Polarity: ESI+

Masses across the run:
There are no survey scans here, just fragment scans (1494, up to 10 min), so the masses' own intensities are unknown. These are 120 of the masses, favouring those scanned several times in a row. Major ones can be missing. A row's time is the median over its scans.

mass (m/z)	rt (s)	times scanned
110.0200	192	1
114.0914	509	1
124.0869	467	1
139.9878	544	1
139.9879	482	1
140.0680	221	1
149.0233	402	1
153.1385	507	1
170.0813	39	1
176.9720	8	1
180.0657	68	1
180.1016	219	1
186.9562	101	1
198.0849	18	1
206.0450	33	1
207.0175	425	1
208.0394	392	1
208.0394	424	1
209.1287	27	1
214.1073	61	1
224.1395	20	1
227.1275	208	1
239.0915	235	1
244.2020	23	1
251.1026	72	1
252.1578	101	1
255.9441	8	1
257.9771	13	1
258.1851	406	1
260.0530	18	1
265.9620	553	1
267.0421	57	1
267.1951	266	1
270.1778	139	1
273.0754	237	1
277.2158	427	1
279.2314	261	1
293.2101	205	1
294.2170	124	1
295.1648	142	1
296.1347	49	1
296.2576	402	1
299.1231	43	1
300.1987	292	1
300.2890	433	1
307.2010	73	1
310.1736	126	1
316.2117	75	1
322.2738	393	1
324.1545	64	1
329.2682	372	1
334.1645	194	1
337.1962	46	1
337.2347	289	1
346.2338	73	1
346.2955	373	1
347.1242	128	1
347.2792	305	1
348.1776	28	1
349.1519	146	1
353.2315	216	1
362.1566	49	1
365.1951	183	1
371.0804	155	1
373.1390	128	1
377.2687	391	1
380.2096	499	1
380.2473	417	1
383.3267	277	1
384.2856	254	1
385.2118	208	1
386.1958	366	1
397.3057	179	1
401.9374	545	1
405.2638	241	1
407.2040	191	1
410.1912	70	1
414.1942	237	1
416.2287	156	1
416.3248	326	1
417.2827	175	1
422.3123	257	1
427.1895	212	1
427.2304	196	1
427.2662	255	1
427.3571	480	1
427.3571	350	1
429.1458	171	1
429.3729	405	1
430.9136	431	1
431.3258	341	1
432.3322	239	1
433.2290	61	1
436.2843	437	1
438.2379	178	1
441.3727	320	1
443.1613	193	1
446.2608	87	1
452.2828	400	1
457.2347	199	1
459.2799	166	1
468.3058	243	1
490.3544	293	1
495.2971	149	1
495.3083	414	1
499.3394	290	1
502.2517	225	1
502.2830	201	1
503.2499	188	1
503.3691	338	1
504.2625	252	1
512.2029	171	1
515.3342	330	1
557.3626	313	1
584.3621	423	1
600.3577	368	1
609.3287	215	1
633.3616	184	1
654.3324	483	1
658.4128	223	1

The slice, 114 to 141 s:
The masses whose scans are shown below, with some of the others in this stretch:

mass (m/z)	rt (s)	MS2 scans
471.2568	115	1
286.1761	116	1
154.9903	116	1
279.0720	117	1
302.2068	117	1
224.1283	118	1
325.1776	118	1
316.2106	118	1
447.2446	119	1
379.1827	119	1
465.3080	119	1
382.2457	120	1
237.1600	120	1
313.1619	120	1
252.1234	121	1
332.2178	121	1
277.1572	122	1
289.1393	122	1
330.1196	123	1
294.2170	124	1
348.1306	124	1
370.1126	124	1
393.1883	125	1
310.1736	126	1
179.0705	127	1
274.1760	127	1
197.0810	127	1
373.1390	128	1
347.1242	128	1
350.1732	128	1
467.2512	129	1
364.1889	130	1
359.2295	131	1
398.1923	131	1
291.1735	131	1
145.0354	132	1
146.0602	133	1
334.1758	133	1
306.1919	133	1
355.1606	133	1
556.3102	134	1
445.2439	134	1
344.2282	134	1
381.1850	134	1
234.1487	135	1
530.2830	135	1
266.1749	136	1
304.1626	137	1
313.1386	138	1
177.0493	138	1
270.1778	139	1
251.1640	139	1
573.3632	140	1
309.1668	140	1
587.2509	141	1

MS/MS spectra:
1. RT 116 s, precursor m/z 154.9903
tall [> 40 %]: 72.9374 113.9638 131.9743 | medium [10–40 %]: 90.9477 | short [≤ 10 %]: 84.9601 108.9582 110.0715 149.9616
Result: Likely inorganic or metal-containing ion.

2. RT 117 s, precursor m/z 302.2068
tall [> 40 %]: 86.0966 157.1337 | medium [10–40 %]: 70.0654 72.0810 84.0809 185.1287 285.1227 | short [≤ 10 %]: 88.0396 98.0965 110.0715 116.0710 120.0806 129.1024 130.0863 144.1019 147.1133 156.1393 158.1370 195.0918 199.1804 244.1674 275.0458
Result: Tentatively Ala-Ile-Val, CCC(C)C(NC(=O)C(C)N)C(=O)NC(C(=O)O)C(C)C or a related isomer (C14H27N3O4, [M+H]+).
Assigned peaks: m/z 199.1804 C11H23N2O+ (loss of C3H5NO3) | m/z 185.1287 C9H17N2O2+ (loss of C5H11NO2) | m/z 157.1337 C8H17N2O+ (loss of C6H11NO3) | m/z 147.1133 C6H15N2O2+ (loss of C8H13NO2) | m/z 144.1019 C7H14NO2+ (loss of C7H14N2O2) | m/z 130.0863 C6H12NO2+ (loss of C8H16N2O2) | m/z 129.1024 C6H13N2O+ (loss of C8H15NO3) | m/z 116.0710 C5H10NO2+ (loss of C9H18N2O2) | m/z 98.0965 C6H12N+ | m/z 86.0966 C5H12N+ | m/z 84.0809 C5H10N+ | m/z 72.0810 C4H10N+ | m/z 70.0654 C4H8N+

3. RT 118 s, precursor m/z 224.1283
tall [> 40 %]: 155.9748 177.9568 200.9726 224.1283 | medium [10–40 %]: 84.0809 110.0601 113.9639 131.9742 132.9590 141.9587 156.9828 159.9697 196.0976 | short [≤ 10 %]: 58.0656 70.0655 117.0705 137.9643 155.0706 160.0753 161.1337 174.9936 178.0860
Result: Tentative composition C12H18NO3+. A better scan would help confirm this. Some main peaks are unassigned, so the spectrum may be mixed.

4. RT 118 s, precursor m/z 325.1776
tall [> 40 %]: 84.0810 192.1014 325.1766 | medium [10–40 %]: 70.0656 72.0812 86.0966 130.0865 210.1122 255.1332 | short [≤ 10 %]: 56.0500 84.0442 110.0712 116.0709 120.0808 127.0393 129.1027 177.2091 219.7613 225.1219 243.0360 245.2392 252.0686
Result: Low-mass fragments fit 130.0865 C6H12NO2+, 129.1027 C6H13N2O+, 127.0393 C6H7O3+, 120.0808 C8H10N+, 116.0709 C5H10NO2+, 110.0712 C5H8N3+, 86.0966 C5H12N+, 84.0810 C5H10N+, 84.0442 C4H6NO+, 72.0812 C4H10N+, 70.0656 C4H8N+, 56.0500 C3H6N+.

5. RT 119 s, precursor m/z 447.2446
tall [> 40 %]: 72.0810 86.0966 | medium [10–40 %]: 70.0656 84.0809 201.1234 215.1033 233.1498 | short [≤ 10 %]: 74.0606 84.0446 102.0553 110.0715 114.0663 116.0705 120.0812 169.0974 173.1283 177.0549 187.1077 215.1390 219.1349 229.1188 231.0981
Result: C19H35N4O8+; most likely C19H34N4O8 as [M+H]+. No structure assigned. A better scan would help confirm this.
Assigned peaks: m/z 233.1498 C10H21N2O4+ | m/z 229.1188 C10H17N2O4+ | m/z 215.1390 C10H19N2O3+ | m/z 215.1033 C9H15N2O4+ | m/z 201.1234 C9H17N2O3+ | m/z 187.1077 C8H15N2O3+ | m/z 177.0549 C10H9O3+ | m/z 173.1283 C8H17N2O2+ | m/z 169.0974 C8H13N2O2+ | m/z 120.0812 C8H10N+ | m/z 116.0705 C5H10NO2+ | m/z 114.0663 C4H8N3O+ | m/z 110.0715 C5H8N3+ | m/z 102.0553 C4H8NO2+ | m/z 86.0966 C5H12N+ | m/z 84.0809 C5H10N+ | m/z 84.0446 C4H6NO+ | m/z 74.0606 C3H8NO+ | m/z 72.0810 C4H10N+ | m/z 70.0656 C4H8N+

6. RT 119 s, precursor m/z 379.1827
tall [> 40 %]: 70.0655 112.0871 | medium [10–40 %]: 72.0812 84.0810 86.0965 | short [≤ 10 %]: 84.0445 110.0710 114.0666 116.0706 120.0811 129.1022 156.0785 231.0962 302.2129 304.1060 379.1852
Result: Low-mass fragments fit 120.0811 C8H10N+, 116.0706 C5H10NO2+, 112.0871 C5H10N3+, 86.0965 C5H12N+, 84.0810 C5H10N+, 72.0812 C4H10N+, 70.0655 C4H8N+. Candidate ion formulas, none certain: C14H27N4O8+, score 0.34.

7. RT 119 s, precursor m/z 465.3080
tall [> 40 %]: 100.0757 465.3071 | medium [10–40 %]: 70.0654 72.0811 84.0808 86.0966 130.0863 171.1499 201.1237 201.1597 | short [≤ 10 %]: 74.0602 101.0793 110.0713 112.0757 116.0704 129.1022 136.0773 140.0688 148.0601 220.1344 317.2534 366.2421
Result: C24H41N4O5+; most likely C24H40N4O5 as [M+H]+. No structure assigned.
Ranked candidates for C24H40N4O5 [M+H]+: CC(=O)NCCCNCCCCN(CCCNC(=O)C(C)O)C(=O)CCc1ccc(O)cc1 (in silico): 11% | none of these: 89%
Assigned peaks: m/z 465.3071 precursor | m/z 201.1597 C10H21N2O2+ | m/z 201.1237 C9H17N2O3+ | m/z 171.1499 C9H19N2O+ | m/z 130.0863 C6H12NO2+ | m/z 110.0713 C5H8N3+ | m/z 100.0757 C5H10NO+ | m/z 86.0966 C5H12N+ | m/z 84.0808 C5H10N+ | m/z 72.0811 C4H10N+ | m/z 70.0654 C4H8N+

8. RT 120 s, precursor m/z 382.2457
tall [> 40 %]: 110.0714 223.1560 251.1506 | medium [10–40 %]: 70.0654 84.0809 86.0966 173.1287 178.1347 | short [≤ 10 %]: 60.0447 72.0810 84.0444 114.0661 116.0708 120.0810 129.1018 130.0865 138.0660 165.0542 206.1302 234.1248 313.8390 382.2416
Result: Tentatively CCC(C)C(NC(=O)C(Cc1cnc[nH]1)NC(=O)C(N)CC(C)C)C(=O)O or a related isomer (C18H31N5O4, [M+H]+).
Assigned peaks: m/z 382.2416 precursor | m/z 251.1506 C12H19N4O2+ (loss of C6H13NO2) | m/z 234.1248 C12H16N3O2+ (loss of C6H16N2O2) | m/z 223.1560 C11H19N4O+ (loss of C7H13NO3) | m/z 178.1347 C10H16N3+ | m/z 173.1287 C8H17N2O2+ | m/z 138.0660 C6H8N3O+ | m/z 116.0708 C5H10NO2+ | m/z 114.0661 C4H8N3O+ | m/z 110.0714 C5H8N3+ | m/z 86.0966 C5H12N+ | m/z 84.0809 C5H10N+ | m/z 84.0444 C4H6NO+ | m/z 72.0810 C4H10N+ | m/z 70.0654 C4H8N+

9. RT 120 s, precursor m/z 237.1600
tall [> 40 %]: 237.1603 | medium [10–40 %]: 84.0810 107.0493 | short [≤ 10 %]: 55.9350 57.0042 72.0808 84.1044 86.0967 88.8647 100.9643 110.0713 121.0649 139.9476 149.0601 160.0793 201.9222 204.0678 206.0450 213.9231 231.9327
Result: C13H21N2O2+; most likely C13H20N2O2 as [M+H]+. No structure assigned. A better scan would help confirm this.
Ranked candidates for C13H20N2O2 [M+H]+: NCCCCCNC(=O)C(O)c1ccccc1 (in silico): 15% | none of these: 85%
Assigned peaks: m/z 237.1603 precursor | m/z 149.0601 C9H9O2+ (loss of C4H12N2) | m/z 121.0649 C8H9O+ (loss of C5H12N2O) | m/z 107.0493 C7H7O+ (loss of C6H14N2O) | m/z 86.0967 C5H12N+ (loss of C8H9NO2) | m/z 84.0810 C5H10N+ (loss of C8H11NO2) | m/z 72.0808 C4H10N+ (loss of C9H11NO2)

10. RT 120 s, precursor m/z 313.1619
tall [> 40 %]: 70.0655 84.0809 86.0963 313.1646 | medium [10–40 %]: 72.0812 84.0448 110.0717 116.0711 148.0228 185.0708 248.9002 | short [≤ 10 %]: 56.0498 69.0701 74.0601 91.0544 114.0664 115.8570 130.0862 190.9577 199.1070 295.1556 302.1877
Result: Low-mass fragments fit 116.0711 C5H10NO2+, 114.0664 C4H8N3O+, 91.0544 C7H7+, 86.0963 C5H12N+, 84.0809 C5H10N+, 84.0448 C4H6NO+, 74.0601 C3H8NO+, 72.0812 C4H10N+, 70.0655 C4H8N+, 69.0701 C5H9+, 56.0498 C3H6N+. Candidate ion formulas, none certain: C12H21N6O4+, score 0.19.

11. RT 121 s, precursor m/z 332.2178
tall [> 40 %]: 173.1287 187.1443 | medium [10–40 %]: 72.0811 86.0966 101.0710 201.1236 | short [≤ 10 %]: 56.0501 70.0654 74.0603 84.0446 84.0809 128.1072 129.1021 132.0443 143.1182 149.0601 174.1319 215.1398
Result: C15H30N3O5+; most likely C15H29N3O5 as [M+H]+. No structure assigned.
Ranked candidates for C15H29N3O5 [M+H]+: Thr-Val-Leu, CC(C)CC(NC(=O)C(NC(=O)C(N)C(C)O)C(C)C)C(=O)O: 20% | Thr-Val-Ile, CCC(C)C(NC(=O)C(NC(=O)C(N)C(C)O)C(C)C)C(=O)O: 14% | none of these: 66%
Assigned peaks: m/z 215.1398 C10H19N2O3+ (loss of C5H11NO2) | m/z 201.1236 C9H17N2O3+ (loss of C6H13NO2) | m/z 187.1443 C9H19N2O2+ (loss of C6H11NO3) | m/z 173.1287 C8H17N2O2+ (loss of C7H13NO3) | m/z 149.0601 C9H9O2+ | m/z 129.1021 C6H13N2O+ | m/z 128.1072 C7H14NO+ | m/z 101.0710 C4H9N2O+ | m/z 86.0966 C5H12N+ | m/z 84.0809 C5H10N+ | m/z 74.0603 C3H8NO+ | m/z 72.0811 C4H10N+ | m/z 70.0654 C4H8N+

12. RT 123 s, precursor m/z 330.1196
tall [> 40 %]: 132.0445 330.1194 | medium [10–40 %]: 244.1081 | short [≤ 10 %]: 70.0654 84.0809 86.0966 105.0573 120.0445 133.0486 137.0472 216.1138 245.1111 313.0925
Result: The ion is best explained as C15H16N5O4+.
Assigned peaks: m/z 330.1194 precursor | m/z 244.1081 C13H14N3O2+ (loss of C2H2N2O2) | m/z 216.1138 C12H14N3O+ (loss of C3H2N2O3) | m/z 132.0445 C8H6NO+ (loss of C7H10N4O3)

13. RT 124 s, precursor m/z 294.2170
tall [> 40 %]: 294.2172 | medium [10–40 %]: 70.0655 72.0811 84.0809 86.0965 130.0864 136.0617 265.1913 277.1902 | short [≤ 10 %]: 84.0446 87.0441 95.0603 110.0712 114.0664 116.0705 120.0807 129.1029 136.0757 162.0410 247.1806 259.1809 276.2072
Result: Tentative composition C16H28N3O2+. A better scan would help confirm this.
Assigned peaks: m/z 294.2172 precursor | m/z 277.1902 C16H25N2O2+ (loss of NH3) | m/z 276.2072 C16H26N3O+ (loss of H2O) | m/z 265.1913 C15H25N2O2+ (loss of CH3N) | m/z 259.1809 C16H23N2O+ (loss of H2O + NH3) | m/z 247.1806 C15H23N2O+ (loss of CH5NO) | m/z 136.0757 C8H10NO+ (loss of C8H18N2O) | m/z 130.0864 C6H12NO2+ (loss of C10H16N2) | m/z 129.1029 C6H13N2O+ (loss of C10H15NO) | m/z 120.0807 C8H10N+ (loss of C8H18N2O2) | m/z 116.0705 C5H10NO2+ (loss of C11H18N2) | m/z 114.0664 C4H8N3O+ (loss of C12H20O) | m/z 110.0712 C5H8N3+ (loss of C11H20O2) | m/z 95.0603 C5H7N2+ (loss of C11H21NO2) | m/z 87.0441 C4H7O2+ | m/z 86.0965 C5H12N+ | m/z 84.0809 C5H10N+ | m/z 84.0446 C4H6NO+ | m/z 72.0811 C4H10N+ | m/z 70.0655 C4H8N+

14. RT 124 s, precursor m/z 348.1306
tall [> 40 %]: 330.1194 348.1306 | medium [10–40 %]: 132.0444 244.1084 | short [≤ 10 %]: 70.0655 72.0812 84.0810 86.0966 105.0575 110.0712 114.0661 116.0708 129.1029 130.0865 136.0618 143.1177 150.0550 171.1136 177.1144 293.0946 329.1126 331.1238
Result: Tentative composition C15H18N5O5+. Another ion of the same compound would help confirm this.
Assigned peaks: m/z 348.1306 precursor | m/z 330.1194 C15H16N5O4+ (loss of H2O) | m/z 244.1084 C13H14N3O2+ (loss of C2H4N2O3) | m/z 150.0550 C8H8NO2+ (loss of C7H10N4O3) | m/z 136.0618 C5H6N5+ | m/z 132.0444 C8H6NO+ | m/z 114.0661 C4H8N3O+ | m/z 110.0712 C5H8N3+ | m/z 86.0966 C5H12N+ | m/z 84.0810 C5H10N+ | m/z 72.0812 C4H10N+ | m/z 70.0655 C4H8N+

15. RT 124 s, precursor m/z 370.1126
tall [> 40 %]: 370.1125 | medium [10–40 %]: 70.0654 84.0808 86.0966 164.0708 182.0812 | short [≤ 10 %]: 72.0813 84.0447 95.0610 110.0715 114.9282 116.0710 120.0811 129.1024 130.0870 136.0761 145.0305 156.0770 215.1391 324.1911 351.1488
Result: Tentative composition C15H17N5NaO5+. Another ion of the same compound would help confirm this.
Assigned peaks: m/z 370.1125 precursor | m/z 182.0812 C9H12NO3+ (loss of C6H5N4NaO2) | m/z 164.0708 C9H10NO2+ | m/z 156.0770 C6H10N3O2+ | m/z 136.0761 C8H10NO+ | m/z 130.0870 C6H12NO2+ | m/z 129.1024 C6H13N2O+ | m/z 120.0811 C8H10N+ | m/z 116.0710 C5H10NO2+ | m/z 110.0715 C5H8N3+ | m/z 95.0610 C5H7N2+ | m/z 86.0966 C5H12N+ | m/z 84.0808 C5H10N+ | m/z 84.0447 C4H6NO+ | m/z 72.0813 C4H10N+ | m/z 70.0654 C4H8N+

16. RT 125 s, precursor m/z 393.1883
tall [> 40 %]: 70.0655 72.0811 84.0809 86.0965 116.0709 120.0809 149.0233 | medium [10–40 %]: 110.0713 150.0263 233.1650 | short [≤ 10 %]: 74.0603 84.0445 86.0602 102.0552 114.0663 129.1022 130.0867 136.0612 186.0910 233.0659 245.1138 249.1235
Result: Tentative composition C16H30N3O6S+. The selected precursor is its M+1 isotope peak.

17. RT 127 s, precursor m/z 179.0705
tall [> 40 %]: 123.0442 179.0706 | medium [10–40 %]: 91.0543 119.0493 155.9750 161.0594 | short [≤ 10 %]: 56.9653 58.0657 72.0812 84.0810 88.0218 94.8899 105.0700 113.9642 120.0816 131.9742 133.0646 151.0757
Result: C10H11O3+; most likely C10H10O3 as [M+H]+. No structure assigned.
Ranked candidates for C10H10O3 [M+H]+: 5,6-dihydroxy-2-methyl-2,3-dihydroinden-1-one, CC1Cc2cc(O)c(O)cc2C1=O: 17% | 3-(3,4-dihydroxyphenyl)-2-methylprop-2-enal, CC(C=O)=Cc1ccc(O)c(O)c1: 4% | 6,7-dihydroxy-3,4-dihydro-2H-naphthalen-1-one, O=C1CCCc2cc(O)c(O)cc21: 3% | none of these: 76%
Assigned peaks: m/z 179.0706 precursor | m/z 161.0594 C10H9O2+ (loss of H2O) | m/z 151.0757 C9H11O2+ (loss of CO) | m/z 133.0646 C9H9O+ (loss of CH2O2) | m/z 123.0442 C7H7O2+ (loss of C3H4O) | m/z 119.0493 C8H7O+ (loss of C2H4O2) | m/z 105.0700 C8H9+ (loss of C2H2O3) | m/z 91.0543 C7H7+ (loss of C3H4O3)

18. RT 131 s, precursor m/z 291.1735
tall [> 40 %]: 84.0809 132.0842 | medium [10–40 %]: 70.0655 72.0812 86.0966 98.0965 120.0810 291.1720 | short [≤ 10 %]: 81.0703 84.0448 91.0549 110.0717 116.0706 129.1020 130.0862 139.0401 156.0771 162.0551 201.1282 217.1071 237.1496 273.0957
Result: C13H27N2O3S+; most likely C13H26N2O3S as [M+H]+. No structure assigned.
Assigned peaks: m/z 291.1720 precursor | m/z 132.0842 C6H14NS+ (loss of C7H13NO3) | m/z 120.0810 C8H10N+ | m/z 98.0965 C6H12N+ (loss of C7H15NO3S) | m/z 86.0966 C5H12N+ | m/z 84.0809 C5H10N+ | m/z 72.0812 C4H10N+ | m/z 70.0655 C4H8N+

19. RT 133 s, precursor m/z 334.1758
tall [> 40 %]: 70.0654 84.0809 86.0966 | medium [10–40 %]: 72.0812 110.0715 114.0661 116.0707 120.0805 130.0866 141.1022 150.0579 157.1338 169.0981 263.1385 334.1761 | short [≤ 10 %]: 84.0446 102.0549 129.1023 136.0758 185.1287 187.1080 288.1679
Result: Tentative composition C17H24N3O4+.
Assigned peaks: m/z 334.1761 precursor | m/z 263.1385 C14H19N2O3+ (loss of C3H5NO) | m/z 187.1080 C8H15N2O3+ (loss of C9H9NO) | m/z 185.1287 C9H17N2O2+ (loss of C8H7NO2) | m/z 169.0981 C8H13N2O2+ (loss of C9H11NO2) | m/z 157.1338 C8H17N2O+ (loss of C9H7NO3) | m/z 141.1022 C7H13N2O+ (loss of C10H11NO3) | m/z 136.0758 C8H10NO+ (loss of C9H14N2O3) | m/z 130.0866 C6H12NO2+ | m/z 129.1023 C6H13N2O+ | m/z 120.0805 C8H10N+ | m/z 116.0707 C5H10NO2+ | m/z 114.0661 C4H8N3O+ | m/z 110.0715 C5H8N3+ | m/z 102.0549 C4H8NO2+ | m/z 86.0966 C5H12N+ | m/z 84.0809 C5H10N+ | m/z 84.0446 C4H6NO+ | m/z 72.0812 C4H10N+ | m/z 70.0654 C4H8N+

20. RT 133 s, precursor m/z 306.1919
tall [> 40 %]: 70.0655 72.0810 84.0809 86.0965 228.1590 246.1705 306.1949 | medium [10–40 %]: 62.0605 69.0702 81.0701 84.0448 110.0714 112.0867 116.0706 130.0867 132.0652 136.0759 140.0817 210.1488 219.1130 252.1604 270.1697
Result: Precursor loses 3 H2O to 252.1604, C2H4O2 to 246.1705. Candidate ion formulas, none certain: C14H28NO6+, score 0.83. If right, neutral C14H27NO6, [M+H]+. Under C14H28NO6+: assigned ions: 270.1697 C14H24NO4+, 252.1604 C14H22NO3+, 246.1705 C12H24NO4+, 228.1590 C12H22NO3+, 210.1488 C12H20NO2+, 136.0759 C8H10NO+, 132.0652 C5H10NO3+, 130.0867 C6H12NO2+, 116.0706 C5H10NO2+, 86.0965 C5H12N+, 84.0809 C5H10N+, 84.0448 C4H6NO+, 81.0701 C6H9+, 72.0810 C4H10N+, 70.0655 C4H8N+, 69.0702 C5H9+, 62.0605 C2H8NO+.

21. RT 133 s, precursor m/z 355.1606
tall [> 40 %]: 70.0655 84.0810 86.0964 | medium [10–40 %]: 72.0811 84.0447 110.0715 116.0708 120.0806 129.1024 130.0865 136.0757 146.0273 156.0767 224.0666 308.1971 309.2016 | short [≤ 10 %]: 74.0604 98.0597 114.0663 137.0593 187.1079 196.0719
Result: Low-mass fragments fit 156.0767 C6H10N3O2+, 136.0757 C8H10NO+, 130.0865 C6H12NO2+, 129.1024 C6H13N2O+, 120.0806 C8H10N+, 116.0708 C5H10NO2+, 114.0663 C4H8N3O+, 110.0715 C5H8N3+, 86.0964 C5H12N+, 84.0810 C5H10N+, 84.0447 C4H6NO+, 74.0604 C3H8NO+, 72.0811 C4H10N+, 70.0655 C4H8N+. Candidate ion formulas, none certain: C15H23N4O6+, score 0.09.

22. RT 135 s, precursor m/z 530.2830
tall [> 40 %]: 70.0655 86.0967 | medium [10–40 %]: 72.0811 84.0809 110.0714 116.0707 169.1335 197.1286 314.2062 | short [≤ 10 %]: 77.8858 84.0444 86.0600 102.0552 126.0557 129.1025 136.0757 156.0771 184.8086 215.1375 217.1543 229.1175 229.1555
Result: C23H40N5O9+; most likely C23H39N5O9 as [M+H]+. No structure assigned.
Assigned peaks: m/z 229.1555 C11H21N2O3+ | m/z 217.1543 C10H21N2O3+ | m/z 197.1286 C10H17N2O2+ | m/z 169.1335 C9H17N2O+ | m/z 156.0771 C6H10N3O2+ | m/z 136.0757 C8H10NO+ | m/z 129.1025 C6H13N2O+ | m/z 126.0557 C6H8NO2+ | m/z 116.0707 C5H10NO2+ | m/z 110.0714 C5H8N3+ | m/z 102.0552 C4H8NO2+ | m/z 86.0967 C5H12N+ | m/z 86.0600 C4H8NO+ | m/z 84.0809 C5H10N+ | m/z 84.0444 C4H6NO+ | m/z 72.0811 C4H10N+ | m/z 70.0655 C4H8N+

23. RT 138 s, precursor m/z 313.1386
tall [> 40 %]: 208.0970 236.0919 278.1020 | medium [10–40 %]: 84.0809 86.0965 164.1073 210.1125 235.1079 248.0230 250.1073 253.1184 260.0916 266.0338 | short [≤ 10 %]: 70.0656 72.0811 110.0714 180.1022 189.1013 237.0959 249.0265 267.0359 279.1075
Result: Ion formula C14H21N2O6+; adduct and structure open.
Assigned peaks: m/z 278.1020 C14H16NO5+ (loss of H2O + NH3) | m/z 260.0916 C14H14NO4+ (loss of 2 H2O + NH3) | m/z 253.1184 C12H17N2O4+ (loss of C2H4O2) | m/z 250.1073 C13H16NO4+ (loss of CH5NO2) | m/z 236.0919 C12H14NO4+ (loss of C2H7NO2) | m/z 235.1079 C12H15N2O3+ (loss of C2H6O3) | m/z 210.1125 C11H16NO3+ (loss of C3H5NO3) | m/z 208.0970 C11H14NO3+ (loss of C3H7NO3) | m/z 180.1022 C10H14NO2+ (loss of C4H7NO4) | m/z 164.1073 C10H14NO+ (loss of C4H7NO5) | m/z 86.0965 C5H12N+ | m/z 84.0809 C5H10N+ | m/z 72.0811 C4H10N+ | m/z 70.0656 C4H8N+

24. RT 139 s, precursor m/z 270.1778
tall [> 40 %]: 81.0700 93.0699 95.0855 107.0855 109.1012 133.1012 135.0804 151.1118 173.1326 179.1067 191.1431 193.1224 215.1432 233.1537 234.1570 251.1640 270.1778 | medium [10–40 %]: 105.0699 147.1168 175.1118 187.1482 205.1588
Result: C15H25O4+; most likely C15H24O4 as [M+H]+. No structure assigned. The selected precursor is its M+1 isotope peak.

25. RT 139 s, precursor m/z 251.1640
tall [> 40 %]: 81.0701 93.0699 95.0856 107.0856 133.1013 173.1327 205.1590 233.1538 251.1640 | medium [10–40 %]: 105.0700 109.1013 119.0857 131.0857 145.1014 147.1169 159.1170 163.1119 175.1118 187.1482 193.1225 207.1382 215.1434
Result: Ion formula C15H23O3+; adduct and structure open.
Assigned peaks: m/z 251.1640 precursor | m/z 233.1538 C15H21O2+ (loss of H2O) | m/z 215.1434 C15H19O+ (loss of 2 H2O) | m/z 207.1382 C13H19O2+ (loss of C2H4O) | m/z 205.1590 C14H21O+ (loss of CH2O2) | m/z 193.1225 C12H17O2+ (loss of C3H6O) | m/z 187.1482 C14H19+ (loss of CH2O2 + H2O) | m/z 175.1118 C12H15O+ (loss of C3H8O2) | m/z 173.1327 C13H17+ (loss of C2H6O3) | m/z 163.1119 C11H15O+ (loss of C4H8O2) | m/z 159.1170 C12H15+ (loss of C3H8O3) | m/z 147.1169 C11H15+ (loss of C4H8O3) | m/z 145.1014 C11H13+ (loss of C4H10O3) | m/z 133.1013 C10H13+ (loss of C5H10O3) | m/z 131.0857 C10H11+ (loss of C5H12O3) | m/z 119.0857 C9H11+ (loss of C6H12O3) | m/z 109.1013 C8H13+ (loss of C7H10O3) | m/z 107.0856 C8H11+ (loss of C7H12O3) | m/z 105.0700 C8H9+ (loss of C7H14O3) | m/z 95.0856 C7H11+ (loss of C8H12O3) | m/z 93.0699 C7H9+ (loss of C8H14O3) | m/z 81.0701 C6H9+ (loss of C9H14O3)

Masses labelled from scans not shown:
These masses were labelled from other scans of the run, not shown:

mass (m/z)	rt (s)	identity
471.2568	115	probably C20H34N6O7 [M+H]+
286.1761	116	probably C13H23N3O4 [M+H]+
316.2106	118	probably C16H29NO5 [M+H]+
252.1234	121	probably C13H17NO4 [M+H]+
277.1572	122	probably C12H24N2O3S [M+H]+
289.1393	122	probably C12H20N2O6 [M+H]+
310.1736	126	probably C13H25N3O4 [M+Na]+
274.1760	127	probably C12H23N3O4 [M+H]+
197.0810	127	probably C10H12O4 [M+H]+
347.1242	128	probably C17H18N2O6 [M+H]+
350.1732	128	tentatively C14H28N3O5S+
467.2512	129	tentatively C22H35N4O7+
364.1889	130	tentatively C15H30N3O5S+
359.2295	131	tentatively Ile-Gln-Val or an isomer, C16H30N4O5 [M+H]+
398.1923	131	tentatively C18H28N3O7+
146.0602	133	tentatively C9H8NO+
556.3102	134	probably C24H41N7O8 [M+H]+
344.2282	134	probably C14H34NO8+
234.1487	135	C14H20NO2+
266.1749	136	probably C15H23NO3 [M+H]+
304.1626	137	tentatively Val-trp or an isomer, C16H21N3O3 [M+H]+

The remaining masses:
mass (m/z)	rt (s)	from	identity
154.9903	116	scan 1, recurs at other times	probably an inorganic or metal-containing ion (perhaps background, or a peak's tail)
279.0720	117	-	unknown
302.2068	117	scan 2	tentatively Ala-Ile-Val or an isomer, C14H27N3O4 [M+H]+
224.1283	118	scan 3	tentatively C12H18NO3+ (the spectrum may be mixed)
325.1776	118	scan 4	unknown
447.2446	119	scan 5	probably C19H34N4O8 [M+H]+
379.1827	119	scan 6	unknown
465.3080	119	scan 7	probably C24H40N4O5 [M+H]+
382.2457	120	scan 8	tentatively CCC(C)C(NC(=O)C(Cc1cnc[nH]1)NC(=O)C(N)CC(C)C)C(=O)O or an isomer, C18H31N5O4 [M+H]+
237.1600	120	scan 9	probably C13H20N2O2 [M+H]+
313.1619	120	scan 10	unknown
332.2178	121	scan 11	probably C15H29N3O5 [M+H]+
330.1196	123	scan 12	C15H16N5O4+
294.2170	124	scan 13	tentatively C16H28N3O2+
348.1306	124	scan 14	tentatively C15H18N5O5+
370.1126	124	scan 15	tentatively C15H17N5NaO5+
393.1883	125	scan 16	perhaps an isotope peak of C16H30N3O6S+
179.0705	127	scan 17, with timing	probably [M+H-H2O]+ of the molecule that gives 197.0810 (C10H12O4)
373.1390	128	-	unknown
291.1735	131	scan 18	probably C13H26N2O3S [M+H]+
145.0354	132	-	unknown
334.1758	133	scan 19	tentatively C17H24N3O4+
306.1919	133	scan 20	unknown
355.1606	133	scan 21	unknown
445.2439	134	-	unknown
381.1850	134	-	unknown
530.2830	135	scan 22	probably C23H39N5O9 [M+H]+
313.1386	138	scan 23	C14H21N2O6+
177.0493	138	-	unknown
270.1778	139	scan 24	perhaps an isotope peak of C15H25O4+
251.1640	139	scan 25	C15H23O3+
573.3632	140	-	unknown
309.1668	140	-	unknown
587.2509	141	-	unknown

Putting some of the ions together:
- At 127 s, 2 masses probably come from one molecule, C10H12O4: 197.0810 [M+H]+ and 179.0705 [M+H-H2O]+.